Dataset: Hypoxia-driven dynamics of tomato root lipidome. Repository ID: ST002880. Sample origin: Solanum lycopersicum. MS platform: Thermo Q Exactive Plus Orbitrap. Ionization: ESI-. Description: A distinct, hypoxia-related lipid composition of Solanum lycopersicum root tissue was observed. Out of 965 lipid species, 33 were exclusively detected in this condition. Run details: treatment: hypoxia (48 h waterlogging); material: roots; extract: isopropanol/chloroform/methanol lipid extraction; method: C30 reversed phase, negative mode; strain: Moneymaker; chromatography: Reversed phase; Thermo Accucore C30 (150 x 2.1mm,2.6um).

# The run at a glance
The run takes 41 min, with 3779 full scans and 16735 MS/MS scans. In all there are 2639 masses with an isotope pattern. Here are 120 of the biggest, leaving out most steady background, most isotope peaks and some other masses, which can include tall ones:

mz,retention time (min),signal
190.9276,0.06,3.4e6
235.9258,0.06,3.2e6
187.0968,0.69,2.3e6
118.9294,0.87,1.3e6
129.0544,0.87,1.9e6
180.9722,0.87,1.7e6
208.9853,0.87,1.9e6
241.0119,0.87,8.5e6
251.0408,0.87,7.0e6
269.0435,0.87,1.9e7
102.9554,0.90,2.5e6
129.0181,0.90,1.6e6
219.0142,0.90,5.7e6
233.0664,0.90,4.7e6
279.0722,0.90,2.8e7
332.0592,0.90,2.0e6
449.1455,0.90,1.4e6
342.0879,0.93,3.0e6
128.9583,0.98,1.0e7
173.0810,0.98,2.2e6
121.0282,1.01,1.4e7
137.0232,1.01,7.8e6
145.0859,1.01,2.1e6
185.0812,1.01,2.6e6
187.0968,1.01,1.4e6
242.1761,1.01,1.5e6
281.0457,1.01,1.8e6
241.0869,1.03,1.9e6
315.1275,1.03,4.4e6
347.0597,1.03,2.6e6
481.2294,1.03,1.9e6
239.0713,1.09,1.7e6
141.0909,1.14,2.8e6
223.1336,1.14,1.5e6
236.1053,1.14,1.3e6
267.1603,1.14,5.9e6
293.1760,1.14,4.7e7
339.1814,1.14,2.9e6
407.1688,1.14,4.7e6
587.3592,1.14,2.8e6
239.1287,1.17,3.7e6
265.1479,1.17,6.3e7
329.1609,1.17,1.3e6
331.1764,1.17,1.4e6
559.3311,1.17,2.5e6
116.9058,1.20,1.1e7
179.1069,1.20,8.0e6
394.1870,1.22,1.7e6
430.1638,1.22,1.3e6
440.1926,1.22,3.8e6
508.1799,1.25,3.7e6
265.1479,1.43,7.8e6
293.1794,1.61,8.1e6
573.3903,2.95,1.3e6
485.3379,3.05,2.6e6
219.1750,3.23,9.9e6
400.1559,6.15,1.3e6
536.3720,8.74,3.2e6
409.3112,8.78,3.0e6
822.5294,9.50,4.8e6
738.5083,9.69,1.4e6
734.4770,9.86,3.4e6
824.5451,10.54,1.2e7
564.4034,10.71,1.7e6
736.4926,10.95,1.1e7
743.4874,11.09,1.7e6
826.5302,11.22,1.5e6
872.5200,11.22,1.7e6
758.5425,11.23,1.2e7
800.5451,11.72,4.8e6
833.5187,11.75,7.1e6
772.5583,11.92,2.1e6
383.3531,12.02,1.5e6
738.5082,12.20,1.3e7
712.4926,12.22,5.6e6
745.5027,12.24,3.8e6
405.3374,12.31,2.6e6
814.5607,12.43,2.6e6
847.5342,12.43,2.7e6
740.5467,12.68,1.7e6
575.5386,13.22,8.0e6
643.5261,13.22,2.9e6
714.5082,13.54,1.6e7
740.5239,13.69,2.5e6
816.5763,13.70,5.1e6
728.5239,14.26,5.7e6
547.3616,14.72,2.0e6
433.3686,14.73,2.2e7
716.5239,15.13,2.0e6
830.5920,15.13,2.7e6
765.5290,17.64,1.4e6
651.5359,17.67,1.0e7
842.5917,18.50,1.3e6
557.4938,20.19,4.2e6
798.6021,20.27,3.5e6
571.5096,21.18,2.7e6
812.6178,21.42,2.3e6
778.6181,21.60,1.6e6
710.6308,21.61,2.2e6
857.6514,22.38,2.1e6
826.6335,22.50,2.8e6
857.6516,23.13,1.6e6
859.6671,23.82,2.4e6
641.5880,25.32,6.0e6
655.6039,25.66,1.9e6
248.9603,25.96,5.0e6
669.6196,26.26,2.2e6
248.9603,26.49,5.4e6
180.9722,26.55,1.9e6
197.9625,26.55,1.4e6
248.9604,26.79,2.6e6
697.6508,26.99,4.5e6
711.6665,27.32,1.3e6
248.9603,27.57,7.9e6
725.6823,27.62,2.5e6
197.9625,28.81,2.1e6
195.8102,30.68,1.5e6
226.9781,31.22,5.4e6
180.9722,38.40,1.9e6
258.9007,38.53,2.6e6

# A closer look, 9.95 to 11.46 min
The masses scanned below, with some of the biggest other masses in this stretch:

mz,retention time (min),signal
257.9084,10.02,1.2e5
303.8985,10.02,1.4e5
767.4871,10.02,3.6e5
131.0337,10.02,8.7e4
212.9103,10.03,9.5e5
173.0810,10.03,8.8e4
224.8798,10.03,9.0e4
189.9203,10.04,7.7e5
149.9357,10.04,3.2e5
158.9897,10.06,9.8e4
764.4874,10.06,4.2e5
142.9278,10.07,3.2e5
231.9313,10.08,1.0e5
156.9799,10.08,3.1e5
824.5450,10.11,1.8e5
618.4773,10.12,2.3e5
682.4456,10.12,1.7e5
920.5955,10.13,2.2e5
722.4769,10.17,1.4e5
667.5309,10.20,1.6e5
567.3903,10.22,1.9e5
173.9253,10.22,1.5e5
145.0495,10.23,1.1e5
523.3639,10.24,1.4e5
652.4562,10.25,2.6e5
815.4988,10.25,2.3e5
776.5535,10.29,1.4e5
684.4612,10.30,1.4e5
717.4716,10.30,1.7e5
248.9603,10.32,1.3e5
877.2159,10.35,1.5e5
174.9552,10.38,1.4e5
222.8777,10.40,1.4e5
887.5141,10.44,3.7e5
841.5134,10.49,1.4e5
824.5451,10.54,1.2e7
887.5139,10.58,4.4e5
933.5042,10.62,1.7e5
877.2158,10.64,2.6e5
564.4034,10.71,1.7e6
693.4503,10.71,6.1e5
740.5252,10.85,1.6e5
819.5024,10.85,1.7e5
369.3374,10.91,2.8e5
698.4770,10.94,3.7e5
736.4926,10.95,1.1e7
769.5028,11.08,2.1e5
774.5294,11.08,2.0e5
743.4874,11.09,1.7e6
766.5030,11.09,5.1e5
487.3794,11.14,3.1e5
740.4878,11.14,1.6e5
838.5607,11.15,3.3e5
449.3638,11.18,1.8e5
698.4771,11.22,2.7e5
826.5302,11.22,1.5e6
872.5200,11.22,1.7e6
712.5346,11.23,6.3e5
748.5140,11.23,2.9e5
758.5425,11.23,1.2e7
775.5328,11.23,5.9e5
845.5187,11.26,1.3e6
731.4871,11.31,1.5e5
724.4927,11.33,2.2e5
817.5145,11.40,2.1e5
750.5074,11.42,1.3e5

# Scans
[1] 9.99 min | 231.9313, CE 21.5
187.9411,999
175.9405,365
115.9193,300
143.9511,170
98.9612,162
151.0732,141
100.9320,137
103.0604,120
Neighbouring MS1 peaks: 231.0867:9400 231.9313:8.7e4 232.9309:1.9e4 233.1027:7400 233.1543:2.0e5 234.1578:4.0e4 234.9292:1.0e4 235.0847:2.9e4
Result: Likely inorganic or metal-containing ion.

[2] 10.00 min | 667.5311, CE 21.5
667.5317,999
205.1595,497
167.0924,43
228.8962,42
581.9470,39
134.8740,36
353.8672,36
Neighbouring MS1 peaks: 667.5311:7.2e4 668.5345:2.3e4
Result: Formula candidates: C43H71O5- 0.65. The first would be C43H72O5 as [M-H]-. Under C43H71O5-: fragments: 205.1595 C14H21O-, 167.0924 C6H15O5-. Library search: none.

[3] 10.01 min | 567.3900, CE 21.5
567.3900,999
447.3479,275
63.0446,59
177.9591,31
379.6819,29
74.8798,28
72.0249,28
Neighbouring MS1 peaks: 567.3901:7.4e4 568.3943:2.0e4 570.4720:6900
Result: Ion formula probably C32H55O8-. A better scan would help confirm this.
Peak assignments: m/z 567.3900 C32H55O8- (precursor) | m/z 447.3479 C28H47O4- | m/z 63.0446 C2H7O2-

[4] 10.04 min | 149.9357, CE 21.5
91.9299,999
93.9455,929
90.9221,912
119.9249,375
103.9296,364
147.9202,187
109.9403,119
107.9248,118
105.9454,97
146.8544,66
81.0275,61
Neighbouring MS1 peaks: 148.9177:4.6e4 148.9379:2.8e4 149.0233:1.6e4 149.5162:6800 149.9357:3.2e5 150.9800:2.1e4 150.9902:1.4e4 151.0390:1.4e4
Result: Likely inorganic or metal-containing ion.

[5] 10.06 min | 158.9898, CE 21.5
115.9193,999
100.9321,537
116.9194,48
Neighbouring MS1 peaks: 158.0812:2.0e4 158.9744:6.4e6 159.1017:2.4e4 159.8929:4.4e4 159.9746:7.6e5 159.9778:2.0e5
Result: Likely inorganic or metal-containing ion. The spectrum may be mixed.

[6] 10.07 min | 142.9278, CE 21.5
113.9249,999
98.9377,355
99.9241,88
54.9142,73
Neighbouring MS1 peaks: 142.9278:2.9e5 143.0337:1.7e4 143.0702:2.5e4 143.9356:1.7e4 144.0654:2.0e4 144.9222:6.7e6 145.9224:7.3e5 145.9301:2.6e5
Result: Likely inorganic or metal-containing ion.

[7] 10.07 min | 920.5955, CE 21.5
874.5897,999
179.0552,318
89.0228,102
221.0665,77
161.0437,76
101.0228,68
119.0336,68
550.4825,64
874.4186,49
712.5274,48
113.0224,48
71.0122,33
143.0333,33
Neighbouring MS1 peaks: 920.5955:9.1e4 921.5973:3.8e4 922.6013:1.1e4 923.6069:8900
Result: Ion formula probably C47H86NO16-.
Peak assignments: m/z 874.5897 C46H84NO14- (loss of CH2O2) | m/z 550.4825 C34H64NO4- | m/z 221.0665 C8H13O7- | m/z 179.0552 C6H11O6-

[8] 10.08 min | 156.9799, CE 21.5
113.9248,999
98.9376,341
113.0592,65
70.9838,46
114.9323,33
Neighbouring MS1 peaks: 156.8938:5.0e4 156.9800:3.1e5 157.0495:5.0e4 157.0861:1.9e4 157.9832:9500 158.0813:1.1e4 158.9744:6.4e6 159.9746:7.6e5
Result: Likely inorganic or metal-containing ion.

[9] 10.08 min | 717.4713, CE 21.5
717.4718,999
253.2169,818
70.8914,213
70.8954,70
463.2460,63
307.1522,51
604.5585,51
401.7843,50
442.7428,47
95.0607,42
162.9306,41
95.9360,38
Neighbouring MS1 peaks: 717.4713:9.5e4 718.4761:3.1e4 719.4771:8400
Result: Ion formula probably C38H70O10P-.
Peak assignments: m/z 717.4718 C38H70O10P- (precursor) | m/z 463.2460 C22H40O8P- | m/z 253.2169 C16H29O2-

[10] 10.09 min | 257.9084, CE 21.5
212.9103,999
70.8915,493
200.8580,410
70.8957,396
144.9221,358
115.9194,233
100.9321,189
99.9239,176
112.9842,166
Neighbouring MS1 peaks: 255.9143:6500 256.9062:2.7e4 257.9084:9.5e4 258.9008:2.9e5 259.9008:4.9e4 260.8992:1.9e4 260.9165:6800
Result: Likely inorganic or metal-containing ion.

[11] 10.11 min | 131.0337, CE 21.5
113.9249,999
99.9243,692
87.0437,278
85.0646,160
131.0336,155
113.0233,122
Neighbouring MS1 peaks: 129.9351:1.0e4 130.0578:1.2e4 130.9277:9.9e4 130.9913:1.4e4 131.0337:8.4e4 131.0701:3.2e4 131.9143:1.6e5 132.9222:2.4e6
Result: No confident formula. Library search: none. The spectrum may be mixed.

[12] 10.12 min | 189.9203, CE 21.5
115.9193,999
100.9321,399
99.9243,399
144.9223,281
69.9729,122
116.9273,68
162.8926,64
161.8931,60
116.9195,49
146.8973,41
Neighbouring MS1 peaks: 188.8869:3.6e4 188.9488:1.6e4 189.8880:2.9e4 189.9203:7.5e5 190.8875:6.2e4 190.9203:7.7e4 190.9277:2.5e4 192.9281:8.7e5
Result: Likely inorganic or metal-containing ion.

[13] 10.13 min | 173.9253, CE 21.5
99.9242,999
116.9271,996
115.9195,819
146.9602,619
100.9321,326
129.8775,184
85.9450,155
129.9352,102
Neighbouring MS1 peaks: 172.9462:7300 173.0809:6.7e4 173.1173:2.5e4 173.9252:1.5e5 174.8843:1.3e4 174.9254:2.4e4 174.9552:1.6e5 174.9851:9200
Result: Likely inorganic or metal-containing ion.

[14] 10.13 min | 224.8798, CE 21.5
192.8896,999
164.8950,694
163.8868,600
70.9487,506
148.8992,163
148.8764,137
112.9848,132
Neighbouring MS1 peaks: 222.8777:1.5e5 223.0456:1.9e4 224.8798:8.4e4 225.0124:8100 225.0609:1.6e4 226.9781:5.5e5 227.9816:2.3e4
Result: Likely inorganic or metal-containing ion.

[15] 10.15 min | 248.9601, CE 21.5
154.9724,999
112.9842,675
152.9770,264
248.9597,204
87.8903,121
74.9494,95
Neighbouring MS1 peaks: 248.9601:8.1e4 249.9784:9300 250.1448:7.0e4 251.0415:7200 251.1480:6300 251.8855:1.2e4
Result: Likely inorganic or metal-containing ion.

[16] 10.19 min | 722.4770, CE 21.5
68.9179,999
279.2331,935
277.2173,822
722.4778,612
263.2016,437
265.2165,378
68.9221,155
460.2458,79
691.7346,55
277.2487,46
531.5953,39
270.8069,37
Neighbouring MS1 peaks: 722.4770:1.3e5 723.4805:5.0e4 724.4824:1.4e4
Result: The ion is C40H69NO8P-.
Peak assignments: m/z 722.4778 C40H69NO8P- (precursor) | m/z 460.2458 C22H39NO7P- | m/z 279.2331 C18H31O2- | m/z 277.2173 C18H29O2- | m/z 265.2165 C17H29O2- | m/z 263.2016 C17H27O2-

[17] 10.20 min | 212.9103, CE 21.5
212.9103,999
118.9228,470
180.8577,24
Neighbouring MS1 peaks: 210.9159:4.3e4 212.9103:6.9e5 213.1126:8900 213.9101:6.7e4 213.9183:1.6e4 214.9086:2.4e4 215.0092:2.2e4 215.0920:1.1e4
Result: Likely inorganic or metal-containing ion.

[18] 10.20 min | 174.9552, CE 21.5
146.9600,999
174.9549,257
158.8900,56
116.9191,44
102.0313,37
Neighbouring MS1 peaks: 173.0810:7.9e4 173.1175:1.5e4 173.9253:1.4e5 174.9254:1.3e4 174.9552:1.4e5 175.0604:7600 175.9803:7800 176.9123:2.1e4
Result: Likely inorganic or metal-containing ion. A better scan would help confirm this.

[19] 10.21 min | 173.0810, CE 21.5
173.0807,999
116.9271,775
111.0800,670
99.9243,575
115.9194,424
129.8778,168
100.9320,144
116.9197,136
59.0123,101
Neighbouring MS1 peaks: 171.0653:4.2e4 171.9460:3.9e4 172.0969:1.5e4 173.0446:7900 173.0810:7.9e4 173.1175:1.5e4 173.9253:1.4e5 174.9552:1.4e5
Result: Likely inorganic or metal-containing ion.

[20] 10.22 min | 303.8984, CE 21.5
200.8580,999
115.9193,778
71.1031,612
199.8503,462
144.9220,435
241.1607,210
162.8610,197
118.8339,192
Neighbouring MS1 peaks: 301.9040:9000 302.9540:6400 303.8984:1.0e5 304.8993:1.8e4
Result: Likely inorganic or metal-containing ion.

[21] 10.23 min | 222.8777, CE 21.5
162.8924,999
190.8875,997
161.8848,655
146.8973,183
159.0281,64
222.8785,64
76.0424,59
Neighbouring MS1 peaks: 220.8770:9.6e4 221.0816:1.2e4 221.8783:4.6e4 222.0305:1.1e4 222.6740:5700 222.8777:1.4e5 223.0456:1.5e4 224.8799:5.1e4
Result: Likely inorganic or metal-containing ion.

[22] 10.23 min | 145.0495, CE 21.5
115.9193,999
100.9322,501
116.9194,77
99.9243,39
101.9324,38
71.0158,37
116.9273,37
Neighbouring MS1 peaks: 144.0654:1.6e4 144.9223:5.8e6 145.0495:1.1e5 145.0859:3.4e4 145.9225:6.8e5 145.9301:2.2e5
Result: Likely inorganic or metal-containing ion. The spectrum may be mixed.

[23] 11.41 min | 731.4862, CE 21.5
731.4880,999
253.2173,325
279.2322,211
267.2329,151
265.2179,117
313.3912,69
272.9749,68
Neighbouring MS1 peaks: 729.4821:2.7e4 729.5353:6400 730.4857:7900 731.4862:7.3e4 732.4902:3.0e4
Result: Ion C39H72O10P-, likely [M-H]- of C39H73O10P; structure open.
Peak assignments: m/z 731.4880 C39H72O10P- (precursor) | m/z 279.2322 C18H31O2- | m/z 267.2329 C17H31O2- | m/z 265.2179 C17H29O2- | m/z 253.2173 C16H29O2-

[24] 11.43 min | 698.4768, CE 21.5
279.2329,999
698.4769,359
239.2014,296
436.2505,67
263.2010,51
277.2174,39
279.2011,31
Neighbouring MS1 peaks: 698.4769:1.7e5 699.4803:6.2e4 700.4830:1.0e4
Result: phosphatidylethanolamine; PE 15:1_18:2; C38H70NO8P; [M-H]-.
Peak assignments: m/z 698.4769 C38H69NO8P- (precursor) | m/z 279.2329 C18H31O2- | m/z 263.2010 C17H27O2- | m/z 239.2014 C15H27O2-

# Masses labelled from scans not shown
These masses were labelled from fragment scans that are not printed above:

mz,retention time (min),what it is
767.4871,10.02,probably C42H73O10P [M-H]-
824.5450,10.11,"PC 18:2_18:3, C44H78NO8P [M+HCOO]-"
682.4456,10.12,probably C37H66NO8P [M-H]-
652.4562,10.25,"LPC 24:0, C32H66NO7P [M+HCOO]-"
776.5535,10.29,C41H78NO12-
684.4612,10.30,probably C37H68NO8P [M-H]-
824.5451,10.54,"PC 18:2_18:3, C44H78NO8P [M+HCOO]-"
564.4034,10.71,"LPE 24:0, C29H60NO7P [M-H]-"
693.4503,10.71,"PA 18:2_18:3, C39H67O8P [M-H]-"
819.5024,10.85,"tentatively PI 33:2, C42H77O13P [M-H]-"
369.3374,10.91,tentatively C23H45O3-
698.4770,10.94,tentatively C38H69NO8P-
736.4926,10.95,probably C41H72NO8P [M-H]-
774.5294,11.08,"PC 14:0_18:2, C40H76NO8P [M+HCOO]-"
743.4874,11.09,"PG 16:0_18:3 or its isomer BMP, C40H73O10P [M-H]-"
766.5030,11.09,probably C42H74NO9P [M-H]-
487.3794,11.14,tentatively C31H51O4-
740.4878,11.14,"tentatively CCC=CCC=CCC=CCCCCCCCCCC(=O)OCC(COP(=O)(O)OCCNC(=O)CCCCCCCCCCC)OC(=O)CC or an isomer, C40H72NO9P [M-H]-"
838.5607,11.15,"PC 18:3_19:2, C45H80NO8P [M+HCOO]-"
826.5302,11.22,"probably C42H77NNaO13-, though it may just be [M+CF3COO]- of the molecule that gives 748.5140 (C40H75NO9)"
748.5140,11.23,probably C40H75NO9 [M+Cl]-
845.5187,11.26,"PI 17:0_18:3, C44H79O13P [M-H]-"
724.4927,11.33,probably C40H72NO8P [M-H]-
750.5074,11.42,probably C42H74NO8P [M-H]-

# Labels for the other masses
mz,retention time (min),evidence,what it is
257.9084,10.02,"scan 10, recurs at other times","probably an inorganic or metal-containing ion (perhaps background, or a peak's tail)"
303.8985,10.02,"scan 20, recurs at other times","probably an inorganic or metal-containing ion (perhaps background, or a peak's tail)"
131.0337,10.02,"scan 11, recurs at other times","not assigned (perhaps background, or a peak's tail)"
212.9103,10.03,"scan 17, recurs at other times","probably an inorganic or metal-containing ion (perhaps background, or a peak's tail)"
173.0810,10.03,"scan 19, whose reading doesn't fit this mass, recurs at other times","not assigned (perhaps background, or a peak's tail)"
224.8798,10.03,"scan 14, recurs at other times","probably an inorganic or metal-containing ion (perhaps background, or a peak's tail)"
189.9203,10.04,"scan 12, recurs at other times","probably an inorganic or metal-containing ion (perhaps background, or a peak's tail)"
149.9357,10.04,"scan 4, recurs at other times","probably an inorganic or metal-containing ion (perhaps background, or a peak's tail)"
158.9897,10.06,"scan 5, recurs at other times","probably an inorganic or metal-containing ion (perhaps background, or a peak's tail)"
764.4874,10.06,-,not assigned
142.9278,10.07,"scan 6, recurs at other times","probably an inorganic or metal-containing ion (perhaps background, or a peak's tail)"
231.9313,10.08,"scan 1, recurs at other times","probably an inorganic or metal-containing ion (perhaps background, or a peak's tail)"
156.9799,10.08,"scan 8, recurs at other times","probably an inorganic or metal-containing ion (perhaps background, or a peak's tail)"
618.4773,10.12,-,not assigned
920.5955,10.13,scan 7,tentatively C47H86NO16-
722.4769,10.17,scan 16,C40H69NO8P-
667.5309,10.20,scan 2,not assigned
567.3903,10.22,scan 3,tentatively C32H55O8-
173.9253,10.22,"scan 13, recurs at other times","probably an inorganic or metal-containing ion (perhaps background, or a peak's tail)"
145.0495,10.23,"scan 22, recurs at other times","probably an inorganic or metal-containing ion (perhaps background, or a peak's tail)"
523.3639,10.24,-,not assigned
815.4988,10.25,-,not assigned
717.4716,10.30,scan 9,tentatively C38H70O10P-
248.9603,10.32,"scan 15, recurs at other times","probably an inorganic or metal-containing ion (perhaps background, or a peak's tail)"
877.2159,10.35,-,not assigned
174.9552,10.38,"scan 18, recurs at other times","probably an inorganic or metal-containing ion (perhaps background, or a peak's tail)"
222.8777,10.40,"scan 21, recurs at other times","probably an inorganic or metal-containing ion (perhaps background, or a peak's tail)"
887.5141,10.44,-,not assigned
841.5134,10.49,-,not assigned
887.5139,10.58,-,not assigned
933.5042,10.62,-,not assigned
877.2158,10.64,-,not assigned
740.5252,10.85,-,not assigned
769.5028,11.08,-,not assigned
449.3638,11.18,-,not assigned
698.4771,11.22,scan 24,"PE 15:1_18:2, C38H70NO8P [M-H]-"
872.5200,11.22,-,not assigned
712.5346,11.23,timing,probably [M-H]- of the molecule that gives 748.5140 (C40H75NO9)
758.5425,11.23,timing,probably [M+HCOO]- of the molecule that gives 748.5140 (C40H75NO9)
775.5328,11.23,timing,probably [M+NO3]- of the molecule that gives 748.5140 (C40H75NO9)
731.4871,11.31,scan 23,probably C39H73O10P [M-H]-
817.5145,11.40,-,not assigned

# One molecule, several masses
- At 11.23 min, 4 masses probably come from one molecule, C40H75NO9: 748.5140 [M+Cl]-, 712.5346 [M-H]-, 758.5425 [M+HCOO]- and 775.5328 [M+NO3]-.